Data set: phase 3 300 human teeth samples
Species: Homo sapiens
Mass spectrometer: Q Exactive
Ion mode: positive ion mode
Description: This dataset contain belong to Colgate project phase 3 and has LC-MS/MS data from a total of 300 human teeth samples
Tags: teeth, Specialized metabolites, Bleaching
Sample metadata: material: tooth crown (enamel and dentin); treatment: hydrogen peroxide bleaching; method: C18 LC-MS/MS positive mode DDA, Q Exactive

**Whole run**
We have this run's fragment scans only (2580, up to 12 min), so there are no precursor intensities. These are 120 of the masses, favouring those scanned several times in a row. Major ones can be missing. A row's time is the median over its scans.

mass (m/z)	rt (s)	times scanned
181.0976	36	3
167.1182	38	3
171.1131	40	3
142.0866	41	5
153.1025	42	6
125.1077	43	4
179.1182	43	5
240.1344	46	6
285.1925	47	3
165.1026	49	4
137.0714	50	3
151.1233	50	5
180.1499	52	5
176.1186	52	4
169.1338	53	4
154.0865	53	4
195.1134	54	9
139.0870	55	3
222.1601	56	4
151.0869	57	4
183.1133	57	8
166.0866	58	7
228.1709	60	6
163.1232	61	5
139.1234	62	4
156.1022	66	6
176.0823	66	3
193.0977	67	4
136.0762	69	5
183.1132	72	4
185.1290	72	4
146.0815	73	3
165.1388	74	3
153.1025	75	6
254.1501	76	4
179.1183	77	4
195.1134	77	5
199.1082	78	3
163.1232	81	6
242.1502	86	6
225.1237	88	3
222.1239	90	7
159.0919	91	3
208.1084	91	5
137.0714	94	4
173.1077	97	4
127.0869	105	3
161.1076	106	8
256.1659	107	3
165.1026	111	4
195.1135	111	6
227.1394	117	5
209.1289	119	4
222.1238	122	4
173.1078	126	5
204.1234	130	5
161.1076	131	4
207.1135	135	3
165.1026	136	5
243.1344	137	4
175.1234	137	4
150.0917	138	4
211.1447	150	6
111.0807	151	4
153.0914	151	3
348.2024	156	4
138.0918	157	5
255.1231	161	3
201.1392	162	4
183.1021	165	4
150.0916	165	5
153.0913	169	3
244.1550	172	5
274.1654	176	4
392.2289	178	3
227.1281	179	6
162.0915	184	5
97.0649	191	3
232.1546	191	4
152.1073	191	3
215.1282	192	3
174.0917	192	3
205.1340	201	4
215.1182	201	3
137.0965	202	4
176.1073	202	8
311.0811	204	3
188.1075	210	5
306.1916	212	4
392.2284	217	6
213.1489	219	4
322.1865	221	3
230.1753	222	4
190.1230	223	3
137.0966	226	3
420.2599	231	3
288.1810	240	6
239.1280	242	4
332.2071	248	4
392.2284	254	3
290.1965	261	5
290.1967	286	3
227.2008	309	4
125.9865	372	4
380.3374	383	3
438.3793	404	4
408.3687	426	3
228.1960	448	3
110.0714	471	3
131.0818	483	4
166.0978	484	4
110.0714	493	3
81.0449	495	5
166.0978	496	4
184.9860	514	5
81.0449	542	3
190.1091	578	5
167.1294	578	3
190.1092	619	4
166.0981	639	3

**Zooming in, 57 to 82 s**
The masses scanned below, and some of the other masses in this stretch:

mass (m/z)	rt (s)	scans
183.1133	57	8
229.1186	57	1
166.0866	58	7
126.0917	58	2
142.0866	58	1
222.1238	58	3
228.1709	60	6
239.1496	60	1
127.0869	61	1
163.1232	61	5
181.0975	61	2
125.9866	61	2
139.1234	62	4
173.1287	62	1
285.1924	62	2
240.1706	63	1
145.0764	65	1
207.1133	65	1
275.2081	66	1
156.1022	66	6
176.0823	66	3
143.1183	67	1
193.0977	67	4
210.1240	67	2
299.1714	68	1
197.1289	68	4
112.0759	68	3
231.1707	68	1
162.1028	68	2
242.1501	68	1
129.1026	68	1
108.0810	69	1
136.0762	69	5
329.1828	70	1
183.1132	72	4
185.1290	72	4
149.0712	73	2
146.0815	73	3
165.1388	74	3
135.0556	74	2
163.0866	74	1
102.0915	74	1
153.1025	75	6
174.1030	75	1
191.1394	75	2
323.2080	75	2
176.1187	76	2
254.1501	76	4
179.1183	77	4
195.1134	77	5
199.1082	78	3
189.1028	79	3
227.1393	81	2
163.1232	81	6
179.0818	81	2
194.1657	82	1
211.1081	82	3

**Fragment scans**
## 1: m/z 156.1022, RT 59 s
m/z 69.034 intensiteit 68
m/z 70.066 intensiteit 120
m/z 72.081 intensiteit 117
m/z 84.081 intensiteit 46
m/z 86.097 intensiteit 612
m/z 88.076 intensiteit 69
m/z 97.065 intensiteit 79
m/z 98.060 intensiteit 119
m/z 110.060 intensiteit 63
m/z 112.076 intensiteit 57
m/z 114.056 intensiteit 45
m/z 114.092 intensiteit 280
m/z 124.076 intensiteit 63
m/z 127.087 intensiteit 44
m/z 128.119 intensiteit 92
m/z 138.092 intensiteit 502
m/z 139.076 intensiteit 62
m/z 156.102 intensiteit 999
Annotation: Ion formula C8H14NO2+; adduct and structure open. Confidence 1.00.
Assigned peaks: 69.034 C4H5O+ loss of C4H9NO | 70.066 C4H8N+ loss of C4H6O2 | 72.081 C4H10N+ loss of C4H4O2 | 84.081 C5H10N+ loss of C3H4O2 | 86.097 C5H12N+ loss of C3H2O2 | 88.076 C4H10NO+ loss of C4H4O | 97.065 C6H9O+ loss of C2H5NO | 98.060 C5H8NO+ loss of C3H6O | 110.060 C6H8NO+ loss of C2H6O | 112.076 C6H10NO+ loss of C2H4O | 114.056 C5H8NO2+ loss of C3H6 | 114.092 C6H12NO+ loss of C2H2O | 124.076 C7H10NO+ loss of CH4O | 138.092 C8H12NO+ loss of H2O | 139.076 C8H11O2+ loss of NH3 | 156.102 C8H14NO2+ precursor

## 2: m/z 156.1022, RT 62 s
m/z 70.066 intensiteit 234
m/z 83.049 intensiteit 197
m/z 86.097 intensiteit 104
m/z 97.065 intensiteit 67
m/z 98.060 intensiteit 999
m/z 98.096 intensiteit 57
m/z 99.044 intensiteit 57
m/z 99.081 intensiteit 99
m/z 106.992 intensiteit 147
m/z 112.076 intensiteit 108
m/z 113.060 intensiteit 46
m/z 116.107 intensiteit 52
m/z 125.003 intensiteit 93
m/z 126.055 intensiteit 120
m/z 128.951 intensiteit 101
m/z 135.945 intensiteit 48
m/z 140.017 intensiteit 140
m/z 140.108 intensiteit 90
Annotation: C8H14NO2+; most likely C8H13NO2 as [M+H]+. No structure assigned. Confidence 0.85.
Assigned peaks: 70.066 C4H8N+ loss of C4H6O2 | 83.049 C5H7O+ loss of C3H7NO | 86.097 C5H12N+ loss of C3H2O2 | 97.065 C6H9O+ loss of C2H5NO | 98.060 C5H8NO+ loss of C3H6O | 98.096 C6H12N+ loss of C2H2O2 | 99.044 C5H7O2+ loss of C3H7N | 99.081 C6H11O+ loss of C2H3NO | 112.076 C6H10NO+ loss of C2H4O | 113.060 C6H9O2+ loss of C2H5N | 126.055 C6H8NO2+ loss of C2H6

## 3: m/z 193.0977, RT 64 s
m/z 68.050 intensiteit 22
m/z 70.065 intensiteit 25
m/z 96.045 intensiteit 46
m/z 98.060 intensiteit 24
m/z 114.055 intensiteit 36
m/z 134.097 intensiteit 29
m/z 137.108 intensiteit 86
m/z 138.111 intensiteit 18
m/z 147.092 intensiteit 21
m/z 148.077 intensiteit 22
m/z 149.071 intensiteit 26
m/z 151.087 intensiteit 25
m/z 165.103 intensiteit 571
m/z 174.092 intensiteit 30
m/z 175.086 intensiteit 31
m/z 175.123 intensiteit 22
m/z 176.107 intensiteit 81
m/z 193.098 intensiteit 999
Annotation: Ion formula C10H13N2O2+; adduct and structure open. Confidence 0.98.
Assigned peaks: 70.065 C4H8N+ | 96.045 C5H6NO+ loss of C5H7NO | 98.060 C5H8NO+ loss of C5H5NO | 114.055 C5H8NO2+ loss of C5H5N | 134.097 C9H12N+ loss of CHNO2 | 137.108 C8H13N2+ loss of C2O2 | 149.071 C8H9N2O+ loss of C2H4O | 151.087 C8H11N2O+ loss of C2H2O | 165.103 C9H13N2O+ loss of CO | 193.098 C10H13N2O2+ precursor

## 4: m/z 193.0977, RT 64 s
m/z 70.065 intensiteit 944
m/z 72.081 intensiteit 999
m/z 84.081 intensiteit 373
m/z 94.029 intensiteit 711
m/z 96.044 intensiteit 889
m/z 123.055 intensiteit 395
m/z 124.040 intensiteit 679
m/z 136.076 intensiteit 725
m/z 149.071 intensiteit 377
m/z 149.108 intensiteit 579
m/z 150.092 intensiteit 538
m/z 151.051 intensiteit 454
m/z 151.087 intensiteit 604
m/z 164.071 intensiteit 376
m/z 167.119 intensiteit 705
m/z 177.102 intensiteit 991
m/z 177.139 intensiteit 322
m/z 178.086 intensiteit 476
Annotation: Ion formula C10H13N2O2+; adduct and structure open. This scan alone may not settle the call. Confidence 0.96.
Assigned peaks: 70.065 C4H8N+ | 72.081 C4H10N+ | 84.081 C5H10N+ | 94.029 C5H4NO+ loss of C5H9NO | 96.044 C5H6NO+ loss of C5H7NO | 123.055 C6H7N2O+ loss of C4H6O | 124.040 C6H6NO2+ loss of C4H7N | 136.076 C8H10NO+ loss of C2H3NO | 149.071 C8H9N2O+ loss of C2H4O | 149.108 C9H13N2+ loss of CO2 | 150.092 C9H12NO+ loss of HNCO | 151.051 C7H7N2O2+ loss of C3H6 | 151.087 C8H11N2O+ loss of C2H2O | 164.071 C9H10NO2+ loss of CH3N

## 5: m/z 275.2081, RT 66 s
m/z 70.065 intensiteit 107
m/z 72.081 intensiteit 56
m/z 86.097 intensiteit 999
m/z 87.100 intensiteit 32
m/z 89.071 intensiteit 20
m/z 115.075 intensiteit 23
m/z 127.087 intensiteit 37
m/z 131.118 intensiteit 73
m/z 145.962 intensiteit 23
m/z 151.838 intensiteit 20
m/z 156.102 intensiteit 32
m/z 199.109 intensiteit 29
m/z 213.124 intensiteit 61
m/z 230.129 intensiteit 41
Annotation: Best ion formula, uncertain: C12H27N4O3+. Confidence 0.69. Likely class: Carboxylic acids and derivatives.
Assigned peaks: 70.065 C4H8N+ | 72.081 C4H10N+ | 86.097 C5H12N+ | 131.118 C6H15N2O+

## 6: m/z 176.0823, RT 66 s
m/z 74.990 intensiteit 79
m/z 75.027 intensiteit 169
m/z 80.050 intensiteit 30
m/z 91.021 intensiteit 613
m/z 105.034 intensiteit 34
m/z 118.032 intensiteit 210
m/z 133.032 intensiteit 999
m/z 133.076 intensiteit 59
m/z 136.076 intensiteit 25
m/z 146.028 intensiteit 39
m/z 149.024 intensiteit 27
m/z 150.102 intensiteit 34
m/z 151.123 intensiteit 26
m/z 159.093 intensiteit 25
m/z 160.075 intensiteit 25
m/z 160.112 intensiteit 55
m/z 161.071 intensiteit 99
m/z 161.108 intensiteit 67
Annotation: Best ion formula, uncertain: C9H10N3O+. This scan alone may not settle the call. Some main peaks are unassigned, so the spectrum may be mixed.

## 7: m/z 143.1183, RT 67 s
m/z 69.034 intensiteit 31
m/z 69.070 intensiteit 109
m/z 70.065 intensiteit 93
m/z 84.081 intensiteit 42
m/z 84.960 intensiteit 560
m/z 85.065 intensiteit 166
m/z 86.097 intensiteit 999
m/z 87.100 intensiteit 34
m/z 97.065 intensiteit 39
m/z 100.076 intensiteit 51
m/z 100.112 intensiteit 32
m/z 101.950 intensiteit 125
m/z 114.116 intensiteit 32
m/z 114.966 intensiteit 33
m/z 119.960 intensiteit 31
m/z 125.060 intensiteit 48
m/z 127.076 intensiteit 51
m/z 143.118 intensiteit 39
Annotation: C7H15N2O+; most likely C7H14N2O as [M+H]+. No structure assigned. Confidence 0.73.
Assigned peaks: 69.070 C5H9+ loss of C2H6N2O | 70.065 C4H8N+ loss of C3H7NO | 84.081 C5H10N+ loss of C2H5NO | 85.065 C5H9O+ loss of C2H6N2 | 86.097 C5H12N+ loss of C2H3NO | 100.076 C5H10NO+ loss of C2H5N | 143.118 C7H15N2O+ precursor

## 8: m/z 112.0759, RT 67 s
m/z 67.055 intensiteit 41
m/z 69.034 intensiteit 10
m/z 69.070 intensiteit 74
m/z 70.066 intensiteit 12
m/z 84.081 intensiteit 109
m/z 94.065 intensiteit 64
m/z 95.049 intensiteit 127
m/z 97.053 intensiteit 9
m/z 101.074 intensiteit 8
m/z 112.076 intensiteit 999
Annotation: Ion formula C6H10NO+; adduct and structure open. Confidence 1.00.
Assigned peaks: 67.055 C5H7+ loss of CH3NO | 69.034 C4H5O+ loss of C2H5N | 69.070 C5H9+ loss of HNCO | 70.066 C4H8N+ loss of C2H2O | 84.081 C5H10N+ loss of CO | 94.065 C6H8N+ loss of H2O | 95.049 C6H7O+ loss of NH3 | 112.076 C6H10NO+ precursor

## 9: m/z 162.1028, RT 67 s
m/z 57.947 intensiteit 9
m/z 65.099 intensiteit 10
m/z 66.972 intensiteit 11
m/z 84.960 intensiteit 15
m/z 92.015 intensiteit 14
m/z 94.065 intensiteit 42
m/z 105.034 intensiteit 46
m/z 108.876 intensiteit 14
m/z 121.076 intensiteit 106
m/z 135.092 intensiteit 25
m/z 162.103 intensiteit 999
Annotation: Best ion formula, uncertain: C9H12N3+. Confidence 0.82.
Assigned peaks: 94.065 C6H8N+ loss of C3H4N2 | 121.076 C7H9N2+ loss of C2H3N | 135.092 C8H11N2+ loss of HCN | 162.103 C9H12N3+ precursor

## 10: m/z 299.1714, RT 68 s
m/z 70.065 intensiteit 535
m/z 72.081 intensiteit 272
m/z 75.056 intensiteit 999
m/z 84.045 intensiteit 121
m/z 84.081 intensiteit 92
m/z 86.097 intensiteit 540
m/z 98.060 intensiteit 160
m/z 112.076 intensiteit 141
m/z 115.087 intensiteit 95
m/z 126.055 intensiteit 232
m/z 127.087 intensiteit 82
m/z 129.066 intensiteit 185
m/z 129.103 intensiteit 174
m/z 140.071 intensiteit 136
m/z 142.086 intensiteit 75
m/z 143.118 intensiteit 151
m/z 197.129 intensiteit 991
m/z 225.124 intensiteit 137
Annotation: C13H23N4O4+; most likely C13H22N4O4 as [M+H]+. No structure assigned. Confidence 0.85.
Assigned peaks: 70.065 C4H8N+ | 72.081 C4H10N+ | 75.056 C2H7N2O+ | 84.045 C4H6NO+ | 84.081 C5H10N+ | 86.097 C5H12N+ | 98.060 C5H8NO+ | 112.076 C6H10NO+ | 115.087 C5H11N2O+ | 126.055 C6H8NO2+ | 127.087 C6H11N2O+ | 129.066 C5H9N2O2+ | 129.103 C6H13N2O+ | 140.071 C7H10NO2+ | 142.086 C7H12NO2+ | 143.118 C7H15N2O+ | 197.129 C10H17N2O2+ | 225.124 C11H17N2O3+ loss of C2H6N2O

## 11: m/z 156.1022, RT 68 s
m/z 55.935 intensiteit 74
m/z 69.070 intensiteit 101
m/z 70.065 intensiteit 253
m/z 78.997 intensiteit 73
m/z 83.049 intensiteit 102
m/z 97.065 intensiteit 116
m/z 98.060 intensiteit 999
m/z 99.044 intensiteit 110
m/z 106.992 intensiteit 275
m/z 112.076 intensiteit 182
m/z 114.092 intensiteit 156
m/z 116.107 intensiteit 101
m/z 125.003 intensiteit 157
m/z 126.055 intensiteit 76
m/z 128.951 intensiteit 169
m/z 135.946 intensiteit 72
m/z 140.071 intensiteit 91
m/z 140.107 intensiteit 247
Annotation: C8H14NO2+; most likely C8H13NO2 as [M+H]+. No structure assigned. Confidence 0.84.
Assigned peaks: 69.070 C5H9+ loss of C3H5NO2 | 70.065 C4H8N+ loss of C4H6O2 | 83.049 C5H7O+ loss of C3H7NO | 97.065 C6H9O+ loss of C2H5NO | 98.060 C5H8NO+ loss of C3H6O | 99.044 C5H7O2+ loss of C3H7N | 112.076 C6H10NO+ loss of C2H4O | 114.092 C6H12NO+ loss of C2H2O | 126.055 C6H8NO2+ loss of C2H6 | 140.071 C7H10NO2+ loss of CH4

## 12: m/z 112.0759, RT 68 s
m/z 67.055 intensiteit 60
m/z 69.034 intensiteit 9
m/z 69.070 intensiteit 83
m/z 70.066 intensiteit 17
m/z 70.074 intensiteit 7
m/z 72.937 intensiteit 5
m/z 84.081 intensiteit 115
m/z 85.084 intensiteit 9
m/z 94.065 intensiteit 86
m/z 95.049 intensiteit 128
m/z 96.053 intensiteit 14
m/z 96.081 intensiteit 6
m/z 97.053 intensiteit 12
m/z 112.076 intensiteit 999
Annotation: Ion formula C6H10NO+; adduct and structure open. Confidence 1.00.
Assigned peaks: 67.055 C5H7+ loss of CH3NO | 69.034 C4H5O+ loss of C2H5N | 69.070 C5H9+ loss of HNCO | 70.066 C4H8N+ loss of C2H2O | 84.081 C5H10N+ loss of CO | 94.065 C6H8N+ loss of H2O | 95.049 C6H7O+ loss of NH3 | 112.076 C6H10NO+ precursor

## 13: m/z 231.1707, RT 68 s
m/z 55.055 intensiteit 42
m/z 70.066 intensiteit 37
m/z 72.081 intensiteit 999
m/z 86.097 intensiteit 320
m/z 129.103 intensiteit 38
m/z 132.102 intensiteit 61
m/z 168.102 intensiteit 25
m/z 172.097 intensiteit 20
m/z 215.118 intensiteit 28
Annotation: C11H23N2O3+; most likely C11H22N2O3 as [M+H]+. No structure assigned. Confidence 0.98. Likely class: Carboxylic acids and derivatives.
Candidates for C11H22N2O3 [M+H]+, with the chance of each: Valylleucine, CC(C)CC(NC(=O)C(N)C(C)C)C(=O)O (0.08) | ValylIsoleucine, CCC(C)C(NC(=O)C(N)C(C)C)C(=O)O (0.05) | other (0.87)
Assigned peaks: 55.055 C4H7+ | 72.081 C4H10N+ | 86.097 C5H12N+ | 132.102 C6H14NO2+ loss of C5H9NO

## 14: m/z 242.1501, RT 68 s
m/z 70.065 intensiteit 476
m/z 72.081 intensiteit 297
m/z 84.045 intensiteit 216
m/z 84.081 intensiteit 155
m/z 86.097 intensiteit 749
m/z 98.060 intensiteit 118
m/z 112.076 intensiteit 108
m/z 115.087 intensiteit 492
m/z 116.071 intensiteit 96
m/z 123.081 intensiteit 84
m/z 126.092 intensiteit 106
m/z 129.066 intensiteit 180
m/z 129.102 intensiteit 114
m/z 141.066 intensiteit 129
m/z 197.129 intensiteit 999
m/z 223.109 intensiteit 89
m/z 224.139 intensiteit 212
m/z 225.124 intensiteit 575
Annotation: Ion formula C11H20N3O3+; adduct and structure open. Confidence 0.98. Likely class: Carboxylic acids and derivatives.
Candidates for C11H19N3O3 [M+H]+, with the chance of each: CC(C)CC1NC(=O)C(CCC(N)=O)NC1=O (0.13) | other (0.87)
Assigned peaks: 70.065 C4H8N+ | 72.081 C4H10N+ | 84.045 C4H6NO+ | 84.081 C5H10N+ | 86.097 C5H12N+ | 98.060 C5H8NO+ | 112.076 C6H10NO+ | 115.087 C5H11N2O+ | 116.071 C5H10NO2+ | 126.092 C7H12NO+ | 129.066 C5H9N2O2+ | 129.102 C6H13N2O+ | 141.066 C6H9N2O2+ | 197.129 C10H17N2O2+ loss of CH3NO | 224.139 C11H18N3O2+ loss of H2O | 225.124 C11H17N2O3+ loss of NH3

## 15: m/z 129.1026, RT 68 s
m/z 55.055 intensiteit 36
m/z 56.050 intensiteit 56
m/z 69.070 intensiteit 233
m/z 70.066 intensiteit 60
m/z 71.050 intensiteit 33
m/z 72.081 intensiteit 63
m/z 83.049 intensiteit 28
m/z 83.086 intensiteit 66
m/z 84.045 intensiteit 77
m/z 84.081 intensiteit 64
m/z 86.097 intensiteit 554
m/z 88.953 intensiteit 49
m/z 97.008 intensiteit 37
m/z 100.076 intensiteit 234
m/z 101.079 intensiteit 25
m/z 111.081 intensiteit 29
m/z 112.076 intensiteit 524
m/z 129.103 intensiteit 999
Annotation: Ion formula C6H13N2O+; adduct and structure open. Confidence 1.00.
Assigned peaks: 55.055 C4H7+ loss of C2H6N2O | 56.050 C3H6N+ loss of C3H7NO | 69.070 C5H9+ loss of CH4N2O | 70.066 C4H8N+ loss of C2H5NO | 71.050 C4H7O+ loss of C2H6N2 | 72.081 C4H10N+ loss of C2H3NO | 83.049 C5H7O+ loss of CH6N2 | 84.045 C4H6NO+ loss of C2H7N | 84.081 C5H10N+ loss of CH3NO | 86.097 C5H12N+ loss of HNCO | 100.076 C5H10NO+ loss of CH3N | 112.076 C6H10NO+ loss of NH3 | 129.103 C6H13N2O+ precursor

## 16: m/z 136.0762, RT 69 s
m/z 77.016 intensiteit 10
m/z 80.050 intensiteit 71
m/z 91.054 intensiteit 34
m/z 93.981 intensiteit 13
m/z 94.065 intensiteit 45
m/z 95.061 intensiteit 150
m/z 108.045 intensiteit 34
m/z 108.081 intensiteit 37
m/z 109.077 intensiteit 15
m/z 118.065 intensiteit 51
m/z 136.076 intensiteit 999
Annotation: Ion formula C8H10NO+; adduct and structure open. Confidence 1.00.
Assigned peaks: 80.050 C5H6N+ loss of C3H4O | 91.054 C7H7+ loss of CH3NO | 94.065 C6H8N+ loss of C2H2O | 108.045 C6H6NO+ loss of C2H4 | 108.081 C7H10N+ loss of CO | 118.065 C8H8N+ loss of H2O | 136.076 C8H10NO+ precursor

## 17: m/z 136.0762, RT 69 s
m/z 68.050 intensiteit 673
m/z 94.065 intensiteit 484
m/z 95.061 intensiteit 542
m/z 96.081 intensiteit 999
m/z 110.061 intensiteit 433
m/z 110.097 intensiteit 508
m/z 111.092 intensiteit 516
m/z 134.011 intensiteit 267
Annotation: Best ion formula, uncertain: C8H10NO+. Confidence 0.84.
Assigned peaks: 68.050 C4H6N+ loss of C4H4O | 94.065 C6H8N+ loss of C2H2O | 110.061 C6H8NO+ loss of C2H2

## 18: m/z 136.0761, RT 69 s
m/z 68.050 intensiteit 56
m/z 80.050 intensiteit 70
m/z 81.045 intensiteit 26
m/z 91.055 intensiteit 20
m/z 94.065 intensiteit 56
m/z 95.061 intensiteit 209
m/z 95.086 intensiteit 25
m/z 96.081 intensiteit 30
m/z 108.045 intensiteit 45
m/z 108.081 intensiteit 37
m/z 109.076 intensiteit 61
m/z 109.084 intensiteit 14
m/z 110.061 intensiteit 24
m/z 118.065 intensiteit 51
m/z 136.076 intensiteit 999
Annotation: Ion formula C8H10NO+; adduct and structure open. Confidence 0.97.
Assigned peaks: 68.050 C4H6N+ loss of C4H4O | 80.050 C5H6N+ loss of C3H4O | 91.055 C7H7+ loss of CH3NO | 94.065 C6H8N+ loss of C2H2O | 108.045 C6H6NO+ loss of C2H4 | 108.081 C7H10N+ loss of CO | 110.061 C6H8NO+ loss of C2H2 | 118.065 C8H8N+ loss of H2O | 136.076 C8H10NO+ precursor

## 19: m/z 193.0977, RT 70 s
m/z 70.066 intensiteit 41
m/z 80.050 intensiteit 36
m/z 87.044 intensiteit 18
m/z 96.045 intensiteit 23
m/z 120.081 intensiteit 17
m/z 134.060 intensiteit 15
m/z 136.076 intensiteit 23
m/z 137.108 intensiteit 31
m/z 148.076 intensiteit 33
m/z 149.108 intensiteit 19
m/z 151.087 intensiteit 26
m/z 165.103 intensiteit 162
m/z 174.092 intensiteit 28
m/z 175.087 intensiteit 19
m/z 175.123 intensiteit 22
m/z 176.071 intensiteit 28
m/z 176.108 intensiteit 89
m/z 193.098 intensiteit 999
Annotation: Ion formula C10H13N2O2+; adduct and structure open. Confidence 0.90.
Assigned peaks: 70.066 C4H8N+ | 80.050 C5H6N+ | 87.044 C4H7O2+ | 96.045 C5H6NO+ loss of C5H7NO | 120.081 C8H10N+ loss of C2H3NO2 | 134.060 C8H8NO+ loss of C2H5NO | 136.076 C8H10NO+ loss of C2H3NO | 137.108 C8H13N2+ loss of C2O2 | 148.076 C9H10NO+ loss of CH3NO | 149.108 C9H13N2+ loss of CO2 | 151.087 C8H11N2O+ loss of C2H2O | 165.103 C9H13N2O+ loss of CO | 175.087 C10H11N2O+ loss of H2O | 176.071 C10H10NO2+ loss of NH3 | 193.098 C10H13N2O2+ precursor

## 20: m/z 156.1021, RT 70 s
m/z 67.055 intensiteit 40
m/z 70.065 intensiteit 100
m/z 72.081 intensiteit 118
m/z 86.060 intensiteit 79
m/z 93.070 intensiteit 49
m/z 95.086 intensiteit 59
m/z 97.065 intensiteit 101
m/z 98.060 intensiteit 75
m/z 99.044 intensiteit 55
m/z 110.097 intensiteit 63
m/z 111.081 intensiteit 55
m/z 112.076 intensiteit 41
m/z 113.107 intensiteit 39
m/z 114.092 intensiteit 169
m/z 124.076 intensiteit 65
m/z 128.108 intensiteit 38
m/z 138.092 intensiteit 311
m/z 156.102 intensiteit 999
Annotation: C8H14NO2+; most likely C8H13NO2 as [M+H]+. No structure assigned. Confidence 0.84.
Assigned peaks: 67.055 C5H7+ loss of C3H7NO2 | 70.065 C4H8N+ loss of C4H6O2 | 72.081 C4H10N+ loss of C4H4O2 | 86.060 C4H8NO+ loss of C4H6O | 93.070 C7H9+ loss of CH5NO2 | 95.086 C7H11+ loss of CH3NO2 | 97.065 C6H9O+ loss of C2H5NO | 98.060 C5H8NO+ loss of C3H6O | 99.044 C5H7O2+ loss of C3H7N | 110.097 C7H12N+ loss of CH2O2 | 111.081 C7H11O+ loss of CH3NO | 112.076 C6H10NO+ loss of C2H4O | 114.092 C6H12NO+ loss of C2H2O | 124.076 C7H10NO+ loss of CH4O | 128.108 C7H14NO+ loss of CO | 138.092 C8H12NO+ loss of H2O | 156.102 C8H14NO2+ precursor

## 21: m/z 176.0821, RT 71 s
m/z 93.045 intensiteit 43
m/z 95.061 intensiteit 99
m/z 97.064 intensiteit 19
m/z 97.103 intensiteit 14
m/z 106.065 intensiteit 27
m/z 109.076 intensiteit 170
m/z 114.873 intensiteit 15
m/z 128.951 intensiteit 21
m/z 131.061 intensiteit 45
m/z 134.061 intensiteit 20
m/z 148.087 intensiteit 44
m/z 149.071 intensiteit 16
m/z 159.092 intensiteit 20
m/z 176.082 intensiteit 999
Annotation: Ion formula C9H10N3O+; adduct and structure open. Confidence 0.98.
Assigned peaks: 93.045 C5H5N2+ loss of C4H5NO | 95.061 C5H7N2+ loss of C4H3NO | 106.065 C7H8N+ loss of C2H2N2O | 109.076 C6H9N2+ loss of C3HNO | 131.061 C8H7N2+ loss of CH3NO | 134.061 C8H8NO+ loss of CH2N2 | 148.087 C8H10N3+ loss of CO | 149.071 C8H9N2O+ loss of HCN | 176.082 C9H10N3O+ precursor

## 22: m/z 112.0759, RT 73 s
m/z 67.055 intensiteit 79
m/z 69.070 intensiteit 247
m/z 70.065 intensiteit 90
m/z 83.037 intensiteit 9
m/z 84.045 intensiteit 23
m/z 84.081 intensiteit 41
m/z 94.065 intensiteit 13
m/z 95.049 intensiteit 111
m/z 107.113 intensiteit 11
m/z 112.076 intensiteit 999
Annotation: Ion formula C6H10NO+; adduct and structure open. Confidence 1.00.
Assigned peaks: 67.055 C5H7+ loss of CH3NO | 69.070 C5H9+ loss of HNCO | 70.065 C4H8N+ loss of C2H2O | 84.045 C4H6NO+ loss of C2H4 | 84.081 C5H10N+ loss of CO | 94.065 C6H8N+ loss of H2O | 95.049 C6H7O+ loss of NH3 | 112.076 C6H10NO+ precursor

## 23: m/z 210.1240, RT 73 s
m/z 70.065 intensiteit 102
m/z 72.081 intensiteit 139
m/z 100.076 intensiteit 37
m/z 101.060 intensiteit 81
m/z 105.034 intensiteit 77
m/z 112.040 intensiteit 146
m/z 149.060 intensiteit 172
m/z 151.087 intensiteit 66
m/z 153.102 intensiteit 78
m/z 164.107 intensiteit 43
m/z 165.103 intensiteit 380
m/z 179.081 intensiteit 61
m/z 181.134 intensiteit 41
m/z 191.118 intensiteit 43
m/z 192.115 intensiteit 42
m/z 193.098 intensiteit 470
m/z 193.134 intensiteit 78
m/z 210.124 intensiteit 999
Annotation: Ion formula C10H16N3O2+; adduct and structure open. Confidence 0.97.
Assigned peaks: 70.065 C4H8N+ | 72.081 C4H10N+ | 100.076 C5H10NO+ | 101.060 C5H9O2+ | 105.034 C7H5O+ | 112.040 C5H6NO2+ loss of C5H10N2 | 149.060 C9H9O2+ loss of CH7N3 | 151.087 C8H11N2O+ loss of C2H5NO | 153.102 C8H13N2O+ loss of C2H3NO | 165.103 C9H13N2O+ loss of CH3NO | 179.081 C9H11N2O2+ loss of CH5N | 193.098 C10H13N2O2+ loss of NH3 | 210.124 C10H16N3O2+ precursor

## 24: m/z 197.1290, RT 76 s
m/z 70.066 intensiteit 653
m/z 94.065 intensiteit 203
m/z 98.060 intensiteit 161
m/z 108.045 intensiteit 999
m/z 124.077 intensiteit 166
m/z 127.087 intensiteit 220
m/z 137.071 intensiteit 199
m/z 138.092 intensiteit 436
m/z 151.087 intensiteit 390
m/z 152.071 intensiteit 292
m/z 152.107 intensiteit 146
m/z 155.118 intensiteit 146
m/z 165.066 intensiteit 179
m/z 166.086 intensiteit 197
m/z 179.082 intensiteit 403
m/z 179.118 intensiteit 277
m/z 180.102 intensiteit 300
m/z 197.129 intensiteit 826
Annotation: Ion formula C10H17N2O2+; adduct and structure open. Confidence 0.99.
Assigned peaks: 70.066 C4H8N+ | 94.065 C6H8N+ | 98.060 C5H8NO+ loss of C5H9NO | 108.045 C6H6NO+ loss of C4H11NO | 124.077 C7H10NO+ loss of C3H7NO | 127.087 C6H11N2O+ loss of C4H6O | 137.071 C7H9N2O+ loss of C3H8O | 138.092 C8H12NO+ loss of C2H5NO | 151.087 C8H11N2O+ loss of C2H6O | 152.071 C8H10NO2+ loss of C2H7N | 152.107 C9H14NO+ loss of CH3NO | 155.118 C8H15N2O+ loss of C2H2O | 166.086 C9H12NO2+ loss of CH5N | 179.118 C10H15N2O+ loss of H2O | 180.102 C10H14NO2+ loss of NH3 | 197.129 C10H17N2O2+ precursor

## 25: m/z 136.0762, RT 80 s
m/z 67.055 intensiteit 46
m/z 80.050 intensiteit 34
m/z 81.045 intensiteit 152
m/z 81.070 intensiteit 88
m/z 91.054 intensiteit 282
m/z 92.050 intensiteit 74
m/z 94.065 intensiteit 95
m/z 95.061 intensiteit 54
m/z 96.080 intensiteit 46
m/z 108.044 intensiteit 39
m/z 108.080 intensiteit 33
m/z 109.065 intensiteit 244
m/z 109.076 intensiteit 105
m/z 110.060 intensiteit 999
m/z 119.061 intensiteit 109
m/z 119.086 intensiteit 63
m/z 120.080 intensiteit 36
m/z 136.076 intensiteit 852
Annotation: Ion formula C8H10NO+; adduct and structure open. Confidence 0.95.
Assigned peaks: 67.055 C5H7+ loss of C3H3NO | 81.070 C6H9+ loss of C2HNO | 91.054 C7H7+ loss of CH3NO | 92.050 C6H6N+ loss of C2H4O | 94.065 C6H8N+ loss of C2H2O | 109.065 C7H9O+ loss of HCN | 110.060 C6H8NO+ loss of C2H2 | 136.076 C8H10NO+ precursor

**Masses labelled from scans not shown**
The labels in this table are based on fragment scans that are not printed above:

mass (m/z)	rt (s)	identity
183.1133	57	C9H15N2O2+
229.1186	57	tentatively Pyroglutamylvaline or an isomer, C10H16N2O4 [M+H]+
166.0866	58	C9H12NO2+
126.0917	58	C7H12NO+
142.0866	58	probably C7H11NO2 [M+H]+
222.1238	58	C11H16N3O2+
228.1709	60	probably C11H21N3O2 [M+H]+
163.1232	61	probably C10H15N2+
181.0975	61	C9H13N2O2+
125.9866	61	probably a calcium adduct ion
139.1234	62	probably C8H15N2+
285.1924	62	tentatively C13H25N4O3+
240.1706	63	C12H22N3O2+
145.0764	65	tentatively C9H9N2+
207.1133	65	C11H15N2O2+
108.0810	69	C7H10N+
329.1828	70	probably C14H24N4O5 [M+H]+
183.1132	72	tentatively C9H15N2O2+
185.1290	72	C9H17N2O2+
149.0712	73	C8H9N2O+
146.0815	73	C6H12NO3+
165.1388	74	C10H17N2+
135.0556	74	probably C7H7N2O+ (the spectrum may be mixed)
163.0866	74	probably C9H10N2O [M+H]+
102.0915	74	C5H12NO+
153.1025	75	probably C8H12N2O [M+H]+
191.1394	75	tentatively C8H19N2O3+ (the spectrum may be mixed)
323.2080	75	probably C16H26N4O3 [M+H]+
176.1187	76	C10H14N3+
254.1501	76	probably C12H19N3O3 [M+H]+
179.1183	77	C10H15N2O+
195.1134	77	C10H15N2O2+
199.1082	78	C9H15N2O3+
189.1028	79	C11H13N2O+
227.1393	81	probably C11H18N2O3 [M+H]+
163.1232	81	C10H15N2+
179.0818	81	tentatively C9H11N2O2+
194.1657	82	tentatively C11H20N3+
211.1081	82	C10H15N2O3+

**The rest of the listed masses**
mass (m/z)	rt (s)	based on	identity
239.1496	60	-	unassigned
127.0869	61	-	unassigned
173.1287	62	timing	probably [M+NH4]+ of the molecule that gives 156.1022 (C8H13NO2)
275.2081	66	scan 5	tentatively C12H27N4O3+
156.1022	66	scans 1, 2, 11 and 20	probably C8H13NO2 [M+H]+
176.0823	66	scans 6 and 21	tentatively C9H10N3O+ (the spectrum may be mixed)
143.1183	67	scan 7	probably C7H14N2O [M+H]+
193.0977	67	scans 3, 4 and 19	C10H13N2O2+
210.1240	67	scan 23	C10H16N3O2+
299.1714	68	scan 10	probably C13H22N4O4 [M+H]+
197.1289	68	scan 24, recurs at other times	C10H17N2O2+ (perhaps background, or a peak's tail)
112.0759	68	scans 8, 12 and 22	C6H10NO+
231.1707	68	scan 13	probably C11H22N2O3 [M+H]+
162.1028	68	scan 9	tentatively C9H12N3+
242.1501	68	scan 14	C11H20N3O3+
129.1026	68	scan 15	C6H13N2O+
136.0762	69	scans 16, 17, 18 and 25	C8H10NO+
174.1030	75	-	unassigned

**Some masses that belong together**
- At 66 s, 2 masses probably come from one molecule, C8H13NO2: 156.1022 [M+H]+ and 173.1287 [M+NH4]+.